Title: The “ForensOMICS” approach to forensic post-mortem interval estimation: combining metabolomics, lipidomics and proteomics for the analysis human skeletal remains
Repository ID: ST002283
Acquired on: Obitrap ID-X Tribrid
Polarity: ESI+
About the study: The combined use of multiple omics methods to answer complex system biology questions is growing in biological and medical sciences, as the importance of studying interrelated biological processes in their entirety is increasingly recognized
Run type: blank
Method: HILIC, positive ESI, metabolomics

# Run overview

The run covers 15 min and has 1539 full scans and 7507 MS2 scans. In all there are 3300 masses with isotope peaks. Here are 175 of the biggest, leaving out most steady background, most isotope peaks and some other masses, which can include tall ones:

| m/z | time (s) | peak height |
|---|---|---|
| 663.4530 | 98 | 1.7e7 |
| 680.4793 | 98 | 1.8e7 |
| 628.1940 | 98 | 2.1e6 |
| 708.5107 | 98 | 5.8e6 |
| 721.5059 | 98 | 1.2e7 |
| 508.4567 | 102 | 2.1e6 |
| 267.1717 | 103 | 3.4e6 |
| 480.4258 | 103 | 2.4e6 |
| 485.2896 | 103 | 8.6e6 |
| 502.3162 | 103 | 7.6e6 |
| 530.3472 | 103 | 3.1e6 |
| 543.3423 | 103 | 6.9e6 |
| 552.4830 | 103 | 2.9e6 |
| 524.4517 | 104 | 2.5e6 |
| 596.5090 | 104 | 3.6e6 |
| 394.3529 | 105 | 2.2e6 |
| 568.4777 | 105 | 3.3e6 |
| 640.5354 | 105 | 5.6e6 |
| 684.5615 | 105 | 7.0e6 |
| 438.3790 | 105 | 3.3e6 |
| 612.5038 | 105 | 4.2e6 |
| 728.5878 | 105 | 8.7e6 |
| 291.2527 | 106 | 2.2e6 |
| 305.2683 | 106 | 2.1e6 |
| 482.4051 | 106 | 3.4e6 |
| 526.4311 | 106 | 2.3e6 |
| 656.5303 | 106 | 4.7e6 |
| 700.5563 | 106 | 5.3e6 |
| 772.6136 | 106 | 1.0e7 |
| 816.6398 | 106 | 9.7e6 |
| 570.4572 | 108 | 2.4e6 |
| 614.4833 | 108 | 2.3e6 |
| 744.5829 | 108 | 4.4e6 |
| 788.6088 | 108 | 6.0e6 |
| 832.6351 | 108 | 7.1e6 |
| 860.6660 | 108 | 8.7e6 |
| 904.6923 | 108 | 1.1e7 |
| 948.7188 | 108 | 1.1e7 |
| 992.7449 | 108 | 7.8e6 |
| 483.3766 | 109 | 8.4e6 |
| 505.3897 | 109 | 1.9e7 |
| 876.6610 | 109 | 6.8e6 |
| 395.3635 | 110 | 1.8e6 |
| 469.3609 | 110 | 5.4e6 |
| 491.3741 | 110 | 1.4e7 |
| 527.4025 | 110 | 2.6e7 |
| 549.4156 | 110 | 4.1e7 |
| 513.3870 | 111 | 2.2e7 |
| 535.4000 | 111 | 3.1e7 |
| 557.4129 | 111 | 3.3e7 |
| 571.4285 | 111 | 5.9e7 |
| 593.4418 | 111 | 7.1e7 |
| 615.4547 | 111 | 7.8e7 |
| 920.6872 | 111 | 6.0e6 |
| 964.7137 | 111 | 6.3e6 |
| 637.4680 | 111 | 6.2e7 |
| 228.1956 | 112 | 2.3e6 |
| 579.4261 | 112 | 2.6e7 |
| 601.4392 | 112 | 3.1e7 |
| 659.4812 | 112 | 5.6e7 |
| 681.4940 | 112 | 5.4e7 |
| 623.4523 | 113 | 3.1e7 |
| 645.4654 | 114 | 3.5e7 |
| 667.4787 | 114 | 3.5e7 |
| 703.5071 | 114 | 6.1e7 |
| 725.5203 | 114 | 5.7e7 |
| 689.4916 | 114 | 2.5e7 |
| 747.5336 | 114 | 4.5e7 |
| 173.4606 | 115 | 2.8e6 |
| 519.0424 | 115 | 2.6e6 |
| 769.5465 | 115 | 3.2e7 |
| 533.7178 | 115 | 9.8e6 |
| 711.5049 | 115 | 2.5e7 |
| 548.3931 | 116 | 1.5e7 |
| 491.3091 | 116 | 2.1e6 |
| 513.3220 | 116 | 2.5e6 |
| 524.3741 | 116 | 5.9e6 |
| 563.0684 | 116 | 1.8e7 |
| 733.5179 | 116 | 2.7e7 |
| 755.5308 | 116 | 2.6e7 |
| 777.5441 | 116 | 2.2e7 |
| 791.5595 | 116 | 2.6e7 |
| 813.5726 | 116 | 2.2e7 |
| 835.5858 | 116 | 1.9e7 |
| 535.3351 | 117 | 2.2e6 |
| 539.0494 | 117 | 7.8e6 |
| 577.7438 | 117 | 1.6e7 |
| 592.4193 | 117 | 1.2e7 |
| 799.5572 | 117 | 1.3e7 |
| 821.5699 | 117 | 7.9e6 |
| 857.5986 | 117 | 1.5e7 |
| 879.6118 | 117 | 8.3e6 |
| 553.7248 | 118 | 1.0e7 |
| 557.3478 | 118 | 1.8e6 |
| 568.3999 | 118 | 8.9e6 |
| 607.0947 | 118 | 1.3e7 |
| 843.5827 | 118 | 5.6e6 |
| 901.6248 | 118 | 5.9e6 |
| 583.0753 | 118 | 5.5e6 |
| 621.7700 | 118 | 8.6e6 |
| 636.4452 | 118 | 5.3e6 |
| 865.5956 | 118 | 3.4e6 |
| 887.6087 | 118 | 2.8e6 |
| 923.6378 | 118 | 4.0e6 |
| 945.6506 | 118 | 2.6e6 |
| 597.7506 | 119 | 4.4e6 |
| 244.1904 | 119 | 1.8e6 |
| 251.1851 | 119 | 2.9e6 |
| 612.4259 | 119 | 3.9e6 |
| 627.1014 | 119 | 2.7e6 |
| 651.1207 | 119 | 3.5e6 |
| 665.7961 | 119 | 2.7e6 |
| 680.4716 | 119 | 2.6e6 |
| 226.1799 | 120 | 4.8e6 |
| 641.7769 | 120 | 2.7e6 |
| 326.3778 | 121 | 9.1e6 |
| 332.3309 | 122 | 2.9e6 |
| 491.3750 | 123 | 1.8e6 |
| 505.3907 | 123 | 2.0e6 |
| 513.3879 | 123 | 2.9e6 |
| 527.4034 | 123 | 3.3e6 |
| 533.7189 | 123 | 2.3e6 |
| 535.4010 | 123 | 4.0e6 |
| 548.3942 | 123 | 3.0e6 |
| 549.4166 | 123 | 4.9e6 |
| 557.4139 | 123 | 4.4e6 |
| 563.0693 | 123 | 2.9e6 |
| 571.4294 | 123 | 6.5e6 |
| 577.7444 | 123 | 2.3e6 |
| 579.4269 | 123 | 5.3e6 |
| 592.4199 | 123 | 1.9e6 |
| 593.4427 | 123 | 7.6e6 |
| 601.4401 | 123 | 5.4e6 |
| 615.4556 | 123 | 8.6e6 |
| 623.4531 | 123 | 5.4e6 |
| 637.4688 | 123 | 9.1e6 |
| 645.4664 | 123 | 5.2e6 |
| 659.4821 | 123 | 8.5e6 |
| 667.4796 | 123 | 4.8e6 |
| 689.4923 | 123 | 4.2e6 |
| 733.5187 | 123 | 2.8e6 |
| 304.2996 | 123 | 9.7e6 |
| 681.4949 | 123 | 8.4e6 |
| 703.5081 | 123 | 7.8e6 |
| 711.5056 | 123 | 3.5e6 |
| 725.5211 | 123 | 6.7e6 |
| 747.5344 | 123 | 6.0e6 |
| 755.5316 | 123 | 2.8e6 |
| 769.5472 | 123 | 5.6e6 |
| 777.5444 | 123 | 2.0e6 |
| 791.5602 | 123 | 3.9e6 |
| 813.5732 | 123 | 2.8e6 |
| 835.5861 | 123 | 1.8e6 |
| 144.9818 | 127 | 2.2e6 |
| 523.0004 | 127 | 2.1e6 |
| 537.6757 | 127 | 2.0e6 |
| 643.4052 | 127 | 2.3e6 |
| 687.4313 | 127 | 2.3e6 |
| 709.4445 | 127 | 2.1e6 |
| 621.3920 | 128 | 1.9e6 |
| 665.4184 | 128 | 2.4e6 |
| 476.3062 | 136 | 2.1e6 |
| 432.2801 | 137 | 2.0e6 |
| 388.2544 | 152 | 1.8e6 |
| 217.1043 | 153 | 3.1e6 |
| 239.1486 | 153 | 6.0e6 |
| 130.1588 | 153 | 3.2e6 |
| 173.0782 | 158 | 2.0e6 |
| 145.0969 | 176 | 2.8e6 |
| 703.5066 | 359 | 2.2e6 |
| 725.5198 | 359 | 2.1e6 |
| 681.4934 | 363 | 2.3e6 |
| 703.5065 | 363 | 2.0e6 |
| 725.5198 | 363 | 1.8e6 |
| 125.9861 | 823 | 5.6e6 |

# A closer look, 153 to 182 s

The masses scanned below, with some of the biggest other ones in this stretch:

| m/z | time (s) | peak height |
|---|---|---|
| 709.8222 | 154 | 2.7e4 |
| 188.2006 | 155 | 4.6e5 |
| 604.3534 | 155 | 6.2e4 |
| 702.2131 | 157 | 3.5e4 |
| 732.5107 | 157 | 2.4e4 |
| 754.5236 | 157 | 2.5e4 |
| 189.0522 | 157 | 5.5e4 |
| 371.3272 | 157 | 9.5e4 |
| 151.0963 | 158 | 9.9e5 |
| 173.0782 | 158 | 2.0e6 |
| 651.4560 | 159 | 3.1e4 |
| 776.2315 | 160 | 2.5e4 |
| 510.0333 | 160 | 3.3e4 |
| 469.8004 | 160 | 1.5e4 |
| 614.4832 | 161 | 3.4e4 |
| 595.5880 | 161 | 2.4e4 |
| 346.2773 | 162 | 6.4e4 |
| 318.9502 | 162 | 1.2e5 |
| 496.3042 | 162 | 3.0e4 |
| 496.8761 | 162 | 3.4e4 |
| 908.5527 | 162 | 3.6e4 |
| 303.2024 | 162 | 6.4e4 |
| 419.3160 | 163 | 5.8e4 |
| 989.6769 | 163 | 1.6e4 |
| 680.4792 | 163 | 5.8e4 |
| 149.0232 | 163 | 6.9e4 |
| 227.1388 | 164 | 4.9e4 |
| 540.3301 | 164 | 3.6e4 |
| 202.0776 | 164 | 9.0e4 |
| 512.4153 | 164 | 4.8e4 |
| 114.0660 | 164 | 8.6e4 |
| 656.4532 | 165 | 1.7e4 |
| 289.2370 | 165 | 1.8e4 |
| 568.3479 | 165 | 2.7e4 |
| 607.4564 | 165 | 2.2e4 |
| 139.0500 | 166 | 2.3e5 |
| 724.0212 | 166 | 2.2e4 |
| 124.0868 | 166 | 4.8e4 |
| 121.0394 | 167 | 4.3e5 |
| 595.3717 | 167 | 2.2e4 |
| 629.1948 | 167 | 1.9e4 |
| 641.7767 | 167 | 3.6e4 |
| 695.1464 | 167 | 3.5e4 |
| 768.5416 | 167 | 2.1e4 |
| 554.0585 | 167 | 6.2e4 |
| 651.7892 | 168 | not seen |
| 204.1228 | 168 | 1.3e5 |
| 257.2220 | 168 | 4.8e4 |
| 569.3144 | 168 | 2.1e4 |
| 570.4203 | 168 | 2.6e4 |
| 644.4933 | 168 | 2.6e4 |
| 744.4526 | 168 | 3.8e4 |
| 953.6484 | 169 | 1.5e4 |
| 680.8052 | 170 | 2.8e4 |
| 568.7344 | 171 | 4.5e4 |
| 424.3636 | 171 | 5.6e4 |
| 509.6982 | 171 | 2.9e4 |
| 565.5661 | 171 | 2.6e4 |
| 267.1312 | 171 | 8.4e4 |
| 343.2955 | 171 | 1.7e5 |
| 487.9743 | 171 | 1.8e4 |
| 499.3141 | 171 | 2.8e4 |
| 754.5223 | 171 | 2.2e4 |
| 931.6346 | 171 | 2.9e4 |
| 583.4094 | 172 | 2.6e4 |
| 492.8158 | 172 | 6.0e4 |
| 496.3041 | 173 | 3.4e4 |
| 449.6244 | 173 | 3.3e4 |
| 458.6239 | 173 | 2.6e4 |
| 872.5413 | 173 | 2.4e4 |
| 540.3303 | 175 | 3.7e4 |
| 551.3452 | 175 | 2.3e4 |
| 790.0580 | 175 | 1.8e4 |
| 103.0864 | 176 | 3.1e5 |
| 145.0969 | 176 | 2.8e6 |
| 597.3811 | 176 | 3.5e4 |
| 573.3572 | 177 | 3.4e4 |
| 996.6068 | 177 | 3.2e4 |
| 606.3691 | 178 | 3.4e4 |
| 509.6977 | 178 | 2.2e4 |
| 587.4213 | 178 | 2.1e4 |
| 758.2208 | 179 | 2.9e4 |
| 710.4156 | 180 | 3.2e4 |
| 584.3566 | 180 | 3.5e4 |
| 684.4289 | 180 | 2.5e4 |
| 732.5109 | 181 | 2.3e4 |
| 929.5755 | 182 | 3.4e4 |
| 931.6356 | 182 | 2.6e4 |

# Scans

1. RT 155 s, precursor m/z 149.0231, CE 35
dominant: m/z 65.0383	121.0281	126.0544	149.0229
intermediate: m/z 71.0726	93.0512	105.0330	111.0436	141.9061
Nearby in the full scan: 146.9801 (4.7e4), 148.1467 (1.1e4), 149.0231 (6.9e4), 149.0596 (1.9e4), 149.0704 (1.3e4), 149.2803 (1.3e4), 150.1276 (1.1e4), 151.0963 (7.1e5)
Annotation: The ion is C8H5O3+.

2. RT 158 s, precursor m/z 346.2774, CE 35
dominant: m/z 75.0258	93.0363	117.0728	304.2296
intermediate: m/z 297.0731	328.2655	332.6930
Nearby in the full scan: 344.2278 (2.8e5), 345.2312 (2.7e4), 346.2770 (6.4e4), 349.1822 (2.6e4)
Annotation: Precursor loses H2O to 328.2655, C3H6 to 304.2296. Ranked ion formulas (unconfirmed): C19H40NO2S+ 0.48. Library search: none.

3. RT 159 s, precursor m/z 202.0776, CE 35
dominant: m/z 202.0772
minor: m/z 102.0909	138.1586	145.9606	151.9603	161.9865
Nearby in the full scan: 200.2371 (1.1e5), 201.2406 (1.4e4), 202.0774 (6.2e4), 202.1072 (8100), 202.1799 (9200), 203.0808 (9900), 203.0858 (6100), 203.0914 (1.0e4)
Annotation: Likely inorganic or metal-containing ion. A better scan would help confirm this. (p = 0.78)

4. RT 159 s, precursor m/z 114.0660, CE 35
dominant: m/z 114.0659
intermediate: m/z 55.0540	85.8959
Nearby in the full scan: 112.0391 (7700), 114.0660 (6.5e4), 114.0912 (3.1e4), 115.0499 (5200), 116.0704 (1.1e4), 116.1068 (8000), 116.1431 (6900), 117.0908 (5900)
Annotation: Tentative composition C4H8N3O+. A better scan would help confirm this.

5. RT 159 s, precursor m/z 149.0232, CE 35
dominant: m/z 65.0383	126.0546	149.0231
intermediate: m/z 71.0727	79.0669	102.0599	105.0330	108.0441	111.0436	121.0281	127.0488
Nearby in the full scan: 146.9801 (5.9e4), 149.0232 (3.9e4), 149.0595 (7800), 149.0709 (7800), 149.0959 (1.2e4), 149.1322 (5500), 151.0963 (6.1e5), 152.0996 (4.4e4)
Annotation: The ion is C8H5O3+.

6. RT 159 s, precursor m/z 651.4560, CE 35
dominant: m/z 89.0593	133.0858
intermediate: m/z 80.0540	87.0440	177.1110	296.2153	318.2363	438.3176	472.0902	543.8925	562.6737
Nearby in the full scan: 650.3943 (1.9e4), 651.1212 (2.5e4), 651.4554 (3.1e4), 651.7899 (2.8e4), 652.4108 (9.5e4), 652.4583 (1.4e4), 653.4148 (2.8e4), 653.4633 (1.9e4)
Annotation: Tentatively the lipid FA 16:2;O amide of glycine (C18H31NO4, [2M+H]+). Another ion of the same compound would help confirm this. (p = 0.52) The spectrum may be mixed.
Peaks: 87.0440 C4H7O2+ | 438.3176 C25H44NO5+

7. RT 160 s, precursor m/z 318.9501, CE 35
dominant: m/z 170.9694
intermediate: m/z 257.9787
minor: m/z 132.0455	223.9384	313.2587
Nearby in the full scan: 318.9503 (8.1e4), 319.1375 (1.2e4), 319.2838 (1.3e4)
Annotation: Likely inorganic or metal-containing ion. (p = 0.65)

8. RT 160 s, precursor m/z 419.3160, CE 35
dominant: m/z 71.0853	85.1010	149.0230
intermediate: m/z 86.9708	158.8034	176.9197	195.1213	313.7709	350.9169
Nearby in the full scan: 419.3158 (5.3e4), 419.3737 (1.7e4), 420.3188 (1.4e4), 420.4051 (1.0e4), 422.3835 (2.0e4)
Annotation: Tentatively Maxacalcitol, C=C1C(=CC=C2CCCC3(C)C2CCC3C(C)OCCC(C)(C)O)CC(O)CC1O (C26H42O4, [M+H]+). (p = 0.54). Class: Benzene and substituted derivatives. A better scan would help confirm this.
Chance of each structure for C26H42O4 [M+H]+: 0.54 Maxacalcitol, C=C1C(=CC=C2CCCC3(C)C2CCC3C(C)OCCC(C)(C)O)CC(O)CC1O | 0.46 not listed
Peaks: 71.0853 C5H11+ | 85.1010 C6H13+ | 149.0230 C8H5O3+

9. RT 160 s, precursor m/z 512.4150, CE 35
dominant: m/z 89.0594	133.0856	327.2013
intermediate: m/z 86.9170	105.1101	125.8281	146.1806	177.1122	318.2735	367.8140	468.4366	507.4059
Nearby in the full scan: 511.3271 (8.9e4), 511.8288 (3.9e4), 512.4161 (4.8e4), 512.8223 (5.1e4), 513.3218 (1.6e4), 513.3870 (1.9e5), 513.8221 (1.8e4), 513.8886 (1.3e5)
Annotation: Likely formula C26H54O8 ([M+NH4]+, ion C26H58NO8+). (p = 0.91).
Peaks: 89.0594 C4H9O2+ | 133.0856 C6H13O3+ | 177.1122 C8H17O4+ | 327.2013 C14H31O8+

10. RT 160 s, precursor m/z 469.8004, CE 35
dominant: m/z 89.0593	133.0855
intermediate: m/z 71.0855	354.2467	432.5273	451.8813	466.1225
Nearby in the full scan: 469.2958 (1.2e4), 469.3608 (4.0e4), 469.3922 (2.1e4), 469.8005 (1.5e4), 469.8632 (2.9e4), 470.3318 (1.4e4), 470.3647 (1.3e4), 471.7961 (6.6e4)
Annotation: No formula scored well. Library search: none. The spectrum may be mixed.

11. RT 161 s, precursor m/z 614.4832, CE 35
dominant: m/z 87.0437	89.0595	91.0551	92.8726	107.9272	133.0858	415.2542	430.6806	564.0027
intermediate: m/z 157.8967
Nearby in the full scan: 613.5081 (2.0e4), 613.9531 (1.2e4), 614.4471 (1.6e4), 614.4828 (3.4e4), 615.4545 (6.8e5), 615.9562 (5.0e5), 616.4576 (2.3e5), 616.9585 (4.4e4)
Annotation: Tentative composition C31H68NO10+. (p = 0.52).
Chance of each structure for C31H64O10 [M+NH4]+: 0.22 CCCCCCCCCCCCCOCCOCCOCCOCCOCCOCCOCCOCCOCCO | 0.78 not listed
Peaks: 87.0437 C4H7O2+ | 89.0595 C4H9O2+ | 91.0551 C7H7+ | 133.0858 C6H13O3+ | 415.2542 C18H39O10+

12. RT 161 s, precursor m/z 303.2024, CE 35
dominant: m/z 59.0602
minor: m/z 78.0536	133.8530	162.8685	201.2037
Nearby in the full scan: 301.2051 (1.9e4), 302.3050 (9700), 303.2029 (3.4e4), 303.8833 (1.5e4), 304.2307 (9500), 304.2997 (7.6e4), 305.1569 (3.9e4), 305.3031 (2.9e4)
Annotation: Ranked ion formulas (unconfirmed): C13H27N4O4+ 0.10. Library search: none.

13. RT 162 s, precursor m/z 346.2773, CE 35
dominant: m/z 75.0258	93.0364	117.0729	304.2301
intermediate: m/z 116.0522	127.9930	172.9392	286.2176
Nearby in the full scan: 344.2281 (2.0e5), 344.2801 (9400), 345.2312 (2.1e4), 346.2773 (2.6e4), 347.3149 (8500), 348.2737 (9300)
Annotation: Precursor loses C3H6 to 304.2301. Ranked ion formulas (unconfirmed): C19H40NO2S+ 0.21. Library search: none.

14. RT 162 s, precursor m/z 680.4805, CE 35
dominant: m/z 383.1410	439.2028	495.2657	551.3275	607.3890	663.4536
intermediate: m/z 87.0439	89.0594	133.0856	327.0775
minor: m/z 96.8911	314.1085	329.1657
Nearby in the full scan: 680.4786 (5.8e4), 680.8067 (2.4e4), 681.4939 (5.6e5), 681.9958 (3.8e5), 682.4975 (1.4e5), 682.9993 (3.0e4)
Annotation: Likely Tris(2,4-di-tert-butylphenyl)phosphate, CC(C)(C)c1ccc(OP(=O)(Oc2ccc(C(C)(C)C)cc2C(C)(C)C)Oc2ccc(C(C)(C)C)cc2C(C)(C)C)c(C(C)(C)C)c1 or a close isomer (C42H63O4P, [M+NH4]+). (p = 0.89). Class: Organic phosphoric acids and derivatives.
Chance of each structure for C42H63O4P [M+NH4]+: 0.41 Tris(2,4-di-tert-butylphenyl)phosphate, CC(C)(C)c1ccc(OP(=O)(Oc2ccc(C(C)(C)C)cc2C(C)(C)C)Oc2ccc(C(C)(C)C)cc2C(C)(C)C)c(C(C)(C)C)c1 | 0.59 not listed
Peaks: 383.1410 C22H24O4P+ | 439.2028 C26H32O4P+ | 495.2657 C30H40O4P+ | 551.3275 C34H48O4P+ | 607.3890 C38H56O4P+ | 663.4536 C42H64O4P+

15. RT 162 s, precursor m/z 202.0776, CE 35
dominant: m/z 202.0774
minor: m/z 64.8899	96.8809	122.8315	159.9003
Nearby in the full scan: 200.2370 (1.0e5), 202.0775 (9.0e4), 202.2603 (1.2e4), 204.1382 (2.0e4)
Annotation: Likely inorganic or metal-containing ion. A better scan would help confirm this. (p = 0.78)

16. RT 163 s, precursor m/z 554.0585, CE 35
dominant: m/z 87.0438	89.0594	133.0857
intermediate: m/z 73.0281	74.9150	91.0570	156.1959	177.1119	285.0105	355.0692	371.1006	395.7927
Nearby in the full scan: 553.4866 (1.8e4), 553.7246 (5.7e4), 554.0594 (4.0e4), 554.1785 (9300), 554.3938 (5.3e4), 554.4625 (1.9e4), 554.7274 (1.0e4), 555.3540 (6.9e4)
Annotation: No formula scored well. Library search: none. The spectrum may be mixed.

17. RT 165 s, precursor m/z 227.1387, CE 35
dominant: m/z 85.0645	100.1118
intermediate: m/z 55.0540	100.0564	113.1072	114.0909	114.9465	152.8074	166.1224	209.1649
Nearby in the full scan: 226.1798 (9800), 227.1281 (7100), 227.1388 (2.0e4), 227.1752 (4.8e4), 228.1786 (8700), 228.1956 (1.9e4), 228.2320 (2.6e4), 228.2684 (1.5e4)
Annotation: Likely formula C11H18N2O3 ([M+H]+, ion C11H19N2O3+). (p = 0.91).
Peaks: 55.0540 C4H7+ | 85.0645 C5H9O+ | 100.1118 C6H14N+ | 113.1072 C6H13N2+ | 114.0909 C6H12NO+ | 166.1224 C10H16NO+

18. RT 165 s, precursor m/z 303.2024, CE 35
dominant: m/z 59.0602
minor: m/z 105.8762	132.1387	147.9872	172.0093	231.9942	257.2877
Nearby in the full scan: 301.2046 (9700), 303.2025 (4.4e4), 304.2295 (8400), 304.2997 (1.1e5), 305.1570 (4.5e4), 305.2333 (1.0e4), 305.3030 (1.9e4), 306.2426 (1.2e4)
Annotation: No formula scored well. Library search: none.

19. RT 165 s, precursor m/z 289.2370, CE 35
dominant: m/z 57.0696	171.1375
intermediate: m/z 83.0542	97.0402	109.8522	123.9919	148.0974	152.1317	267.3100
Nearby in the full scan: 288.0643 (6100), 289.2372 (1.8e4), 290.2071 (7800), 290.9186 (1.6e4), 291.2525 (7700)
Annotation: Tentative composition C16H33O4+. (p = 0.63).
Chance of each structure for C16H32O4 [M+H]+: 0.16 2-(2-butoxyethoxy)ethyl octanoate, CCCCCCCC(=O)OCCOCCOCCCC | 0.03 2-(2-butoxyethoxy)ethyl 2-ethyl-4-methylpentanoate, CCCCOCCOCCOC(=O)C(CC)CC(C)C | 0.81 not listed
Peaks: 57.0696 C4H9+ | 171.1375 C10H19O2+

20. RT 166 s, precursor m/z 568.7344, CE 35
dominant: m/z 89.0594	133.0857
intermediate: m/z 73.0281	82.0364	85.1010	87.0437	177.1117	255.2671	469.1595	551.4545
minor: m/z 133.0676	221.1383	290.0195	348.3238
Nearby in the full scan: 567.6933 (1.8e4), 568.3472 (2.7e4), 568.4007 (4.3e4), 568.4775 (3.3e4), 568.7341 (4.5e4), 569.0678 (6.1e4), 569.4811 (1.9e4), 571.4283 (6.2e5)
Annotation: No formula scored well. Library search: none. The spectrum may be mixed.

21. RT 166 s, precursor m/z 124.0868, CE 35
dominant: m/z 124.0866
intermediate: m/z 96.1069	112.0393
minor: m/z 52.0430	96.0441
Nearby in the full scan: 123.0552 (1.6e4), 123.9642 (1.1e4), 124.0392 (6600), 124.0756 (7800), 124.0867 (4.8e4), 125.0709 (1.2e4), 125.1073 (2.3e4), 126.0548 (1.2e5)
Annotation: The ion is C6H10N3+. A better scan would help confirm this.

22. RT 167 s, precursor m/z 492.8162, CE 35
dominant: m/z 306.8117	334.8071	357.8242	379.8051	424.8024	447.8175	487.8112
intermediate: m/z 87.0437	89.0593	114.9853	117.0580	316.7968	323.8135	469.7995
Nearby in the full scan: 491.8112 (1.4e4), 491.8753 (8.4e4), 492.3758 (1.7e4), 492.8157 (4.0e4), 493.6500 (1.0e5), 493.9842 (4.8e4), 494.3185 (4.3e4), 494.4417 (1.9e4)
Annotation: Likely inorganic or metal-containing ion. (p = 0.65)

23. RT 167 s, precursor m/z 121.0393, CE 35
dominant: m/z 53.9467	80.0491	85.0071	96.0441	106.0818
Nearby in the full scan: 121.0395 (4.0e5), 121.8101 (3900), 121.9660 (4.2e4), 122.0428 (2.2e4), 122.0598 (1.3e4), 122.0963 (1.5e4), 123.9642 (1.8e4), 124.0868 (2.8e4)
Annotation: Tentative composition C6H5N2O+. A better scan would help confirm this. Much of the strong signal is not assigned to this ion.

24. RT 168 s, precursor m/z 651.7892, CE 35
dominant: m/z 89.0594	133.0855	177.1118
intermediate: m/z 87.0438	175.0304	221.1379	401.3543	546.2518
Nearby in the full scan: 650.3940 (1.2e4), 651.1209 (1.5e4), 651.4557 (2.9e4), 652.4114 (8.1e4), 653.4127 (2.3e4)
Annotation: No formula scored well. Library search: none.

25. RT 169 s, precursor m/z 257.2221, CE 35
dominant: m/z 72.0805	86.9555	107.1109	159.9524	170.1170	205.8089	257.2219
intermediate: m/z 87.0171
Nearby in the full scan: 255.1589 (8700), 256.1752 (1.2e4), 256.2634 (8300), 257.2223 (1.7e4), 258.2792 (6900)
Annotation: Tentative composition C14H29N2O2+. A better scan would help confirm this. (p = 0.78).
Peaks: 72.0805 C4H10N+ | 87.0171 C2H3N2O2+ | 170.1170 C9H16NO2+ | 257.2219 C14H29N2O2+ (precursor)

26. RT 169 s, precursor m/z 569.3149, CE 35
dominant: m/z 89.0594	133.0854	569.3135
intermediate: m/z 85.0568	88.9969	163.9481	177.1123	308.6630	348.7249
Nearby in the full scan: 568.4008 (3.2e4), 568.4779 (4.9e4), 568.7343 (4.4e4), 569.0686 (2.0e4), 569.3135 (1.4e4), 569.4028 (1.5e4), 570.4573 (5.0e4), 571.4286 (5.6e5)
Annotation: [M+Na]+ of C24H50O13, probably dodecaethylene glycol, OCCOCCOCCOCCOCCOCCOCCOCCOCCOCCOCCOCCO. (p = 0.83) The spectrum may be mixed.
Chance of each structure for C24H50O13 [M+Na]+: 0.83 dodecaethylene glycol, OCCOCCOCCOCCOCCOCCOCCOCCOCCOCCOCCOCCO | 0.17 not listed
Peaks: 89.0594 C4H9O2+ | 133.0854 C6H13O3+ | 177.1123 C8H17O4+ | 569.3135 C24H50NaO13+ (precursor)

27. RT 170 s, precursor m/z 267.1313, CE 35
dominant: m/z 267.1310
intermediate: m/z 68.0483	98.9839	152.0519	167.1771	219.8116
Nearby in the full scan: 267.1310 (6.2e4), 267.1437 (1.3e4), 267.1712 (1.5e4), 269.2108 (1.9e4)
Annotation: Tentative composition C11H20N2NaO4+. A better scan would help confirm this. (p = 0.87)

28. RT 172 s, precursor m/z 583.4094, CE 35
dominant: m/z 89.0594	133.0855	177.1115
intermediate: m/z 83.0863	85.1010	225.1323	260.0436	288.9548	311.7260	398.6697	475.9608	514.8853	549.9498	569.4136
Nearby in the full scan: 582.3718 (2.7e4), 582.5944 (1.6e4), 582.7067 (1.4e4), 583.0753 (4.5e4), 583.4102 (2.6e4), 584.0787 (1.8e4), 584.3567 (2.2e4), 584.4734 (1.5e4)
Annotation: Tentative composition C30H60KN2O6+. Another ion of the same compound would help confirm this. (p = 0.51) The spectrum may be mixed.
Peaks: 83.0863 C6H11+ | 85.1010 C6H13+ | 225.1323 C9H21O6+

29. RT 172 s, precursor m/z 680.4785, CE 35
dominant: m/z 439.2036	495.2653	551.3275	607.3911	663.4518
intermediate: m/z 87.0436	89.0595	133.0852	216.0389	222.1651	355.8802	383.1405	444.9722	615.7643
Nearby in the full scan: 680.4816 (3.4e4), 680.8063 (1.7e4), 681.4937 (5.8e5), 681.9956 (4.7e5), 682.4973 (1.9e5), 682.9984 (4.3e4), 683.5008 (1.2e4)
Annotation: Tentatively Tris(2,4-di-tert-butylphenyl)phosphate, CC(C)(C)c1ccc(OP(=O)(Oc2ccc(C(C)(C)C)cc2C(C)(C)C)Oc2ccc(C(C)(C)C)cc2C(C)(C)C)c(C(C)(C)C)c1 (C42H63O4P, [M+NH4]+). (p = 0.68). Class: Organic phosphoric acids and derivatives.
Chance of each structure for C42H63O4P [M+NH4]+: 0.68 Tris(2,4-di-tert-butylphenyl)phosphate, CC(C)(C)c1ccc(OP(=O)(Oc2ccc(C(C)(C)C)cc2C(C)(C)C)Oc2ccc(C(C)(C)C)cc2C(C)(C)C)c(C(C)(C)C)c1 | 0.04 tris(3,5-ditert-butylphenyl) phosphate, CC(C)(C)c1cc(OP(=O)(Oc2cc(C(C)(C)C)cc(C(C)(C)C)c2)Oc2cc(C(C)(C)C)cc(C(C)(C)C)c2)cc(C(C)(C)C)c1 | 0.28 not listed
Peaks: 383.1405 C22H24O4P+ | 439.2036 C26H32O4P+ | 495.2653 C30H40O4P+ | 551.3275 C34H48O4P+ | 607.3911 C38H56O4P+ | 663.4518 C42H64O4P+

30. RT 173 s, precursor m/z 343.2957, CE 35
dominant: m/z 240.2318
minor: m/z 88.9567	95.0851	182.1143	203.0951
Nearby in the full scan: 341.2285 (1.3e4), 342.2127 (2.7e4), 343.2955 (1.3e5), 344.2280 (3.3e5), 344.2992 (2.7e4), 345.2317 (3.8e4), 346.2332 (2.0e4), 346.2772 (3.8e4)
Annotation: The ion is C19H39N2O3+. (p = 0.98). Class: Carboxylic acids and derivatives.
Peaks: 95.0851 C7H11+ | 240.2318 C15H30NO+

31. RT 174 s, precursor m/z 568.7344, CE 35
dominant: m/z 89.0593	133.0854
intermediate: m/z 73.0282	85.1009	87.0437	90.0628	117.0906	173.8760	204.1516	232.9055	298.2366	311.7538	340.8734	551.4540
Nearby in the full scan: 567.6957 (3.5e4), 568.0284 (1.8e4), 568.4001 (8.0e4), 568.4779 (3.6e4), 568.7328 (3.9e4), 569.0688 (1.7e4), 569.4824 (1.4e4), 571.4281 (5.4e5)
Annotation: No formula scored well. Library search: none. The spectrum may be mixed.

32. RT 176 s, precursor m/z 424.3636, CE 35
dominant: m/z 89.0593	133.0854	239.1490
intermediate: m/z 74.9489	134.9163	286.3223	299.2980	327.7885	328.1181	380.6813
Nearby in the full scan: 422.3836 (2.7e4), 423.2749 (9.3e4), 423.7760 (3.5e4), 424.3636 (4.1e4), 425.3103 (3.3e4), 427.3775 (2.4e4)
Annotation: [M+NH4]+ of C22H46O6; a weak lead is Laureth-5, CCCCCCCCCCCCOCCOCCOCCOCCOCCO or something close to it. (p = 0.65).
Peaks: 239.1490 C10H23O6+

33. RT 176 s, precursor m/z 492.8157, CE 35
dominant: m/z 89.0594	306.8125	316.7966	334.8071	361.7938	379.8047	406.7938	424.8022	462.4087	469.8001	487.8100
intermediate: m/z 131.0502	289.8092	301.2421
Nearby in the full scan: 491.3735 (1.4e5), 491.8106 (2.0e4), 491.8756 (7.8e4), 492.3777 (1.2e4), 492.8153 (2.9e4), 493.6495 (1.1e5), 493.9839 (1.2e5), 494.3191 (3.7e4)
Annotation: Likely inorganic or metal-containing ion. (p = 0.80)

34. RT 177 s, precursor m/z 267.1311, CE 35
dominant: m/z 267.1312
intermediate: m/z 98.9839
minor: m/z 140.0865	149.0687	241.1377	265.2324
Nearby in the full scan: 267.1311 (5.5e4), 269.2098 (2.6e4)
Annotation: Tentative composition C11H20N2NaO4+. A better scan would help confirm this. (p = 0.87).
Peaks: 149.0687 C6H10N2NaO+ | 267.1312 C11H20N2NaO4+ (precursor)

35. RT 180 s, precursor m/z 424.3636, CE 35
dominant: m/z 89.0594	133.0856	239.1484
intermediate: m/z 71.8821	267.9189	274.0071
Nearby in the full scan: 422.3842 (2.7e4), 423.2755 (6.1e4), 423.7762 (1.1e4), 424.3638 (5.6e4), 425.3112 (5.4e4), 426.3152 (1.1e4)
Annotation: Likely Laureth-5, CCCCCCCCCCCCOCCOCCOCCOCCOCCO or a close isomer (C22H46O6, [M+NH4]+). (p = 0.75). Class: Organooxygen compounds.
Chance of each structure for C22H46O6 [M+NH4]+: 0.23 Laureth-5, CCCCCCCCCCCCOCCOCCOCCOCCOCCO | 0.17 CCCCCCCCCCC(C)OCCOCCOCCOCCOCCO | 0.09 CCCCCCCCCC(CC)OCCOCCOCCOCCOCCO | 0.04 CCCCCCCC(CCCC)OCCOCCOCCOCCOCCO | 0.47 not listed
Peaks: 239.1484 C10H23O6+

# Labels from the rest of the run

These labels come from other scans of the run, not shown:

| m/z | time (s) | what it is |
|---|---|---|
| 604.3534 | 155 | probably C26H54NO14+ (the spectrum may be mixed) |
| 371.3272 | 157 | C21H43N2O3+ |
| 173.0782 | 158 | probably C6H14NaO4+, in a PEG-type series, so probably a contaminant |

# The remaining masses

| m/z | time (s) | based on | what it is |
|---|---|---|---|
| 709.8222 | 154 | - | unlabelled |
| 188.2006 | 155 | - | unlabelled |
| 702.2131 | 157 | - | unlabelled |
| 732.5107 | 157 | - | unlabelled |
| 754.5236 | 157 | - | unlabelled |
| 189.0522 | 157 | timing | probably [M+K]+ of the molecule that gives 173.0782 (C6H14O4), in a PEG-type series, so probably a contaminant |
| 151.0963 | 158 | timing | probably [M+H]+ of the molecule that gives 173.0782 (C6H14O4), in a PEG-type series, so probably a contaminant |
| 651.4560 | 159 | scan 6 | tentatively FA 16:2;O amide of glycine, C18H31NO4 [2M+H]+ (the spectrum may be mixed) |
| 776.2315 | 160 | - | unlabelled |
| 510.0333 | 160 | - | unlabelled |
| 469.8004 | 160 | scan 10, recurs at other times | unlabelled (perhaps background, or a peak's tail) |
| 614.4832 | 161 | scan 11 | tentatively C31H68NO10+ |
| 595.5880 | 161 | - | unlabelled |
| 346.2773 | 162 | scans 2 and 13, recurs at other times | unlabelled (perhaps background, or a peak's tail) |
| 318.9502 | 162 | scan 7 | probably an inorganic or metal-containing ion |
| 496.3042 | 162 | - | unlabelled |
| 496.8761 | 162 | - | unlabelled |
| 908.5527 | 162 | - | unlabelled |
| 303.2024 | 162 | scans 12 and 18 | unlabelled |
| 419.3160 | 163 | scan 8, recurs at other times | tentatively Maxacalcitol, C26H42O4 [M+H]+ (perhaps background, or a peak's tail) |
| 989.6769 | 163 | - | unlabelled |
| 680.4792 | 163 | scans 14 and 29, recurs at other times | likely Tris(2,4-di-tert-butylphenyl)phosphate or an isomer, C42H63O4P [M+NH4]+, usually a lab contaminant (perhaps background, or a peak's tail) |
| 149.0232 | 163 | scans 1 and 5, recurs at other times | probably C8H5O3+ (perhaps background, or a peak's tail) |
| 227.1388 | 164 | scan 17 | probably C11H18N2O3 [M+H]+ |
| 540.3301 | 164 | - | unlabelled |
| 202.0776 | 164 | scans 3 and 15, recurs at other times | probably an inorganic or metal-containing ion (perhaps background, or a peak's tail) |
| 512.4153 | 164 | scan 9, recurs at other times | probably C26H54O8 [M+NH4]+ (perhaps background, or a peak's tail) |
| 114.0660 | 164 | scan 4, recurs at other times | tentatively C4H8N3O+ (perhaps background, or a peak's tail) |
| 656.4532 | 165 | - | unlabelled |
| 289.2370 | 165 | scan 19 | tentatively C16H33O4+ |
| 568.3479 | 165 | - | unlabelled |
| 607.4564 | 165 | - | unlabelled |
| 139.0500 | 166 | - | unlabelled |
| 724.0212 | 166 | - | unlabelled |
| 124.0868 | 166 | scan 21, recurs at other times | probably C6H10N3+ (perhaps background, or a peak's tail) |
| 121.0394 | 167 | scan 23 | tentatively C6H5N2O+ (the spectrum may be mixed) |
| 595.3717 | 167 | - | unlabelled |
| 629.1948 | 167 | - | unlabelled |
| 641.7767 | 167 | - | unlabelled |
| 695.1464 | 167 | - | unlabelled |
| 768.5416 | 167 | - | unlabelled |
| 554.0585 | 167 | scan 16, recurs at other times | unlabelled (perhaps background, or a peak's tail) |
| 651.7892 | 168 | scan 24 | unlabelled |
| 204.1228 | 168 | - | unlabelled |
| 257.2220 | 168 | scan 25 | tentatively C14H29N2O2+ |
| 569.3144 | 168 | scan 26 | likely dodecaethylene glycol, C24H50O13 [M+Na]+ (the spectrum may be mixed), usually a lab contaminant |
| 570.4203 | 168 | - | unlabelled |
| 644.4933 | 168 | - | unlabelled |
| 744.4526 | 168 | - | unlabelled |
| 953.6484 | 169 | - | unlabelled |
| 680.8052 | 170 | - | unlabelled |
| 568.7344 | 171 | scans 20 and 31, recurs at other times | unlabelled (perhaps background, or a peak's tail) |
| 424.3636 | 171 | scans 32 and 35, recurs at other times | likely Laureth-5 or an isomer, C22H46O6 [M+NH4]+, usually a lab contaminant (perhaps background, or a peak's tail) |
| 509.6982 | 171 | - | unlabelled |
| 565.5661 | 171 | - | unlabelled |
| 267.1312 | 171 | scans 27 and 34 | tentatively C11H20N2NaO4+ |
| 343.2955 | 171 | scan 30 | C19H39N2O3+ |
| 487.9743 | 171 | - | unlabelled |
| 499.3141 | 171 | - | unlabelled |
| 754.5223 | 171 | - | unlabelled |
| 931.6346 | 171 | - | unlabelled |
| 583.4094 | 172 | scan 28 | tentatively C30H60KN2O6+ (the spectrum may be mixed) |
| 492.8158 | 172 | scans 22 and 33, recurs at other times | probably an inorganic or metal-containing ion (perhaps background, or a peak's tail) |
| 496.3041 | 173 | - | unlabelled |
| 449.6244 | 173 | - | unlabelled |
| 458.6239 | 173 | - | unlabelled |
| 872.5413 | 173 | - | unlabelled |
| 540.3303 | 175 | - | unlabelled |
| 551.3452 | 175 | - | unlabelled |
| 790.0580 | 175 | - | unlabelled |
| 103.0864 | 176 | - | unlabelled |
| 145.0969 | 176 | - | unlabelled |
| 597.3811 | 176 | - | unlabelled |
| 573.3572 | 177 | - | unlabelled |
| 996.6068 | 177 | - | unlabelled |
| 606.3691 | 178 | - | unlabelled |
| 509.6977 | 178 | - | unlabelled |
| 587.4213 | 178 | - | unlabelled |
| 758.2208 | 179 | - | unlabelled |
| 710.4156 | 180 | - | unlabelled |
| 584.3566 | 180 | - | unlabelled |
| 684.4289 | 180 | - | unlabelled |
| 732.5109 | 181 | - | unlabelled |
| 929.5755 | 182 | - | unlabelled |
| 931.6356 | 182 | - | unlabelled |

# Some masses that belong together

- At 158 s, 3 masses probably come from one molecule, C6H14O4, in a PEG-type series, so probably a contaminant: 173.0782 [M+Na]+, 151.0963 [M+H]+ and 189.0522 [M+K]+.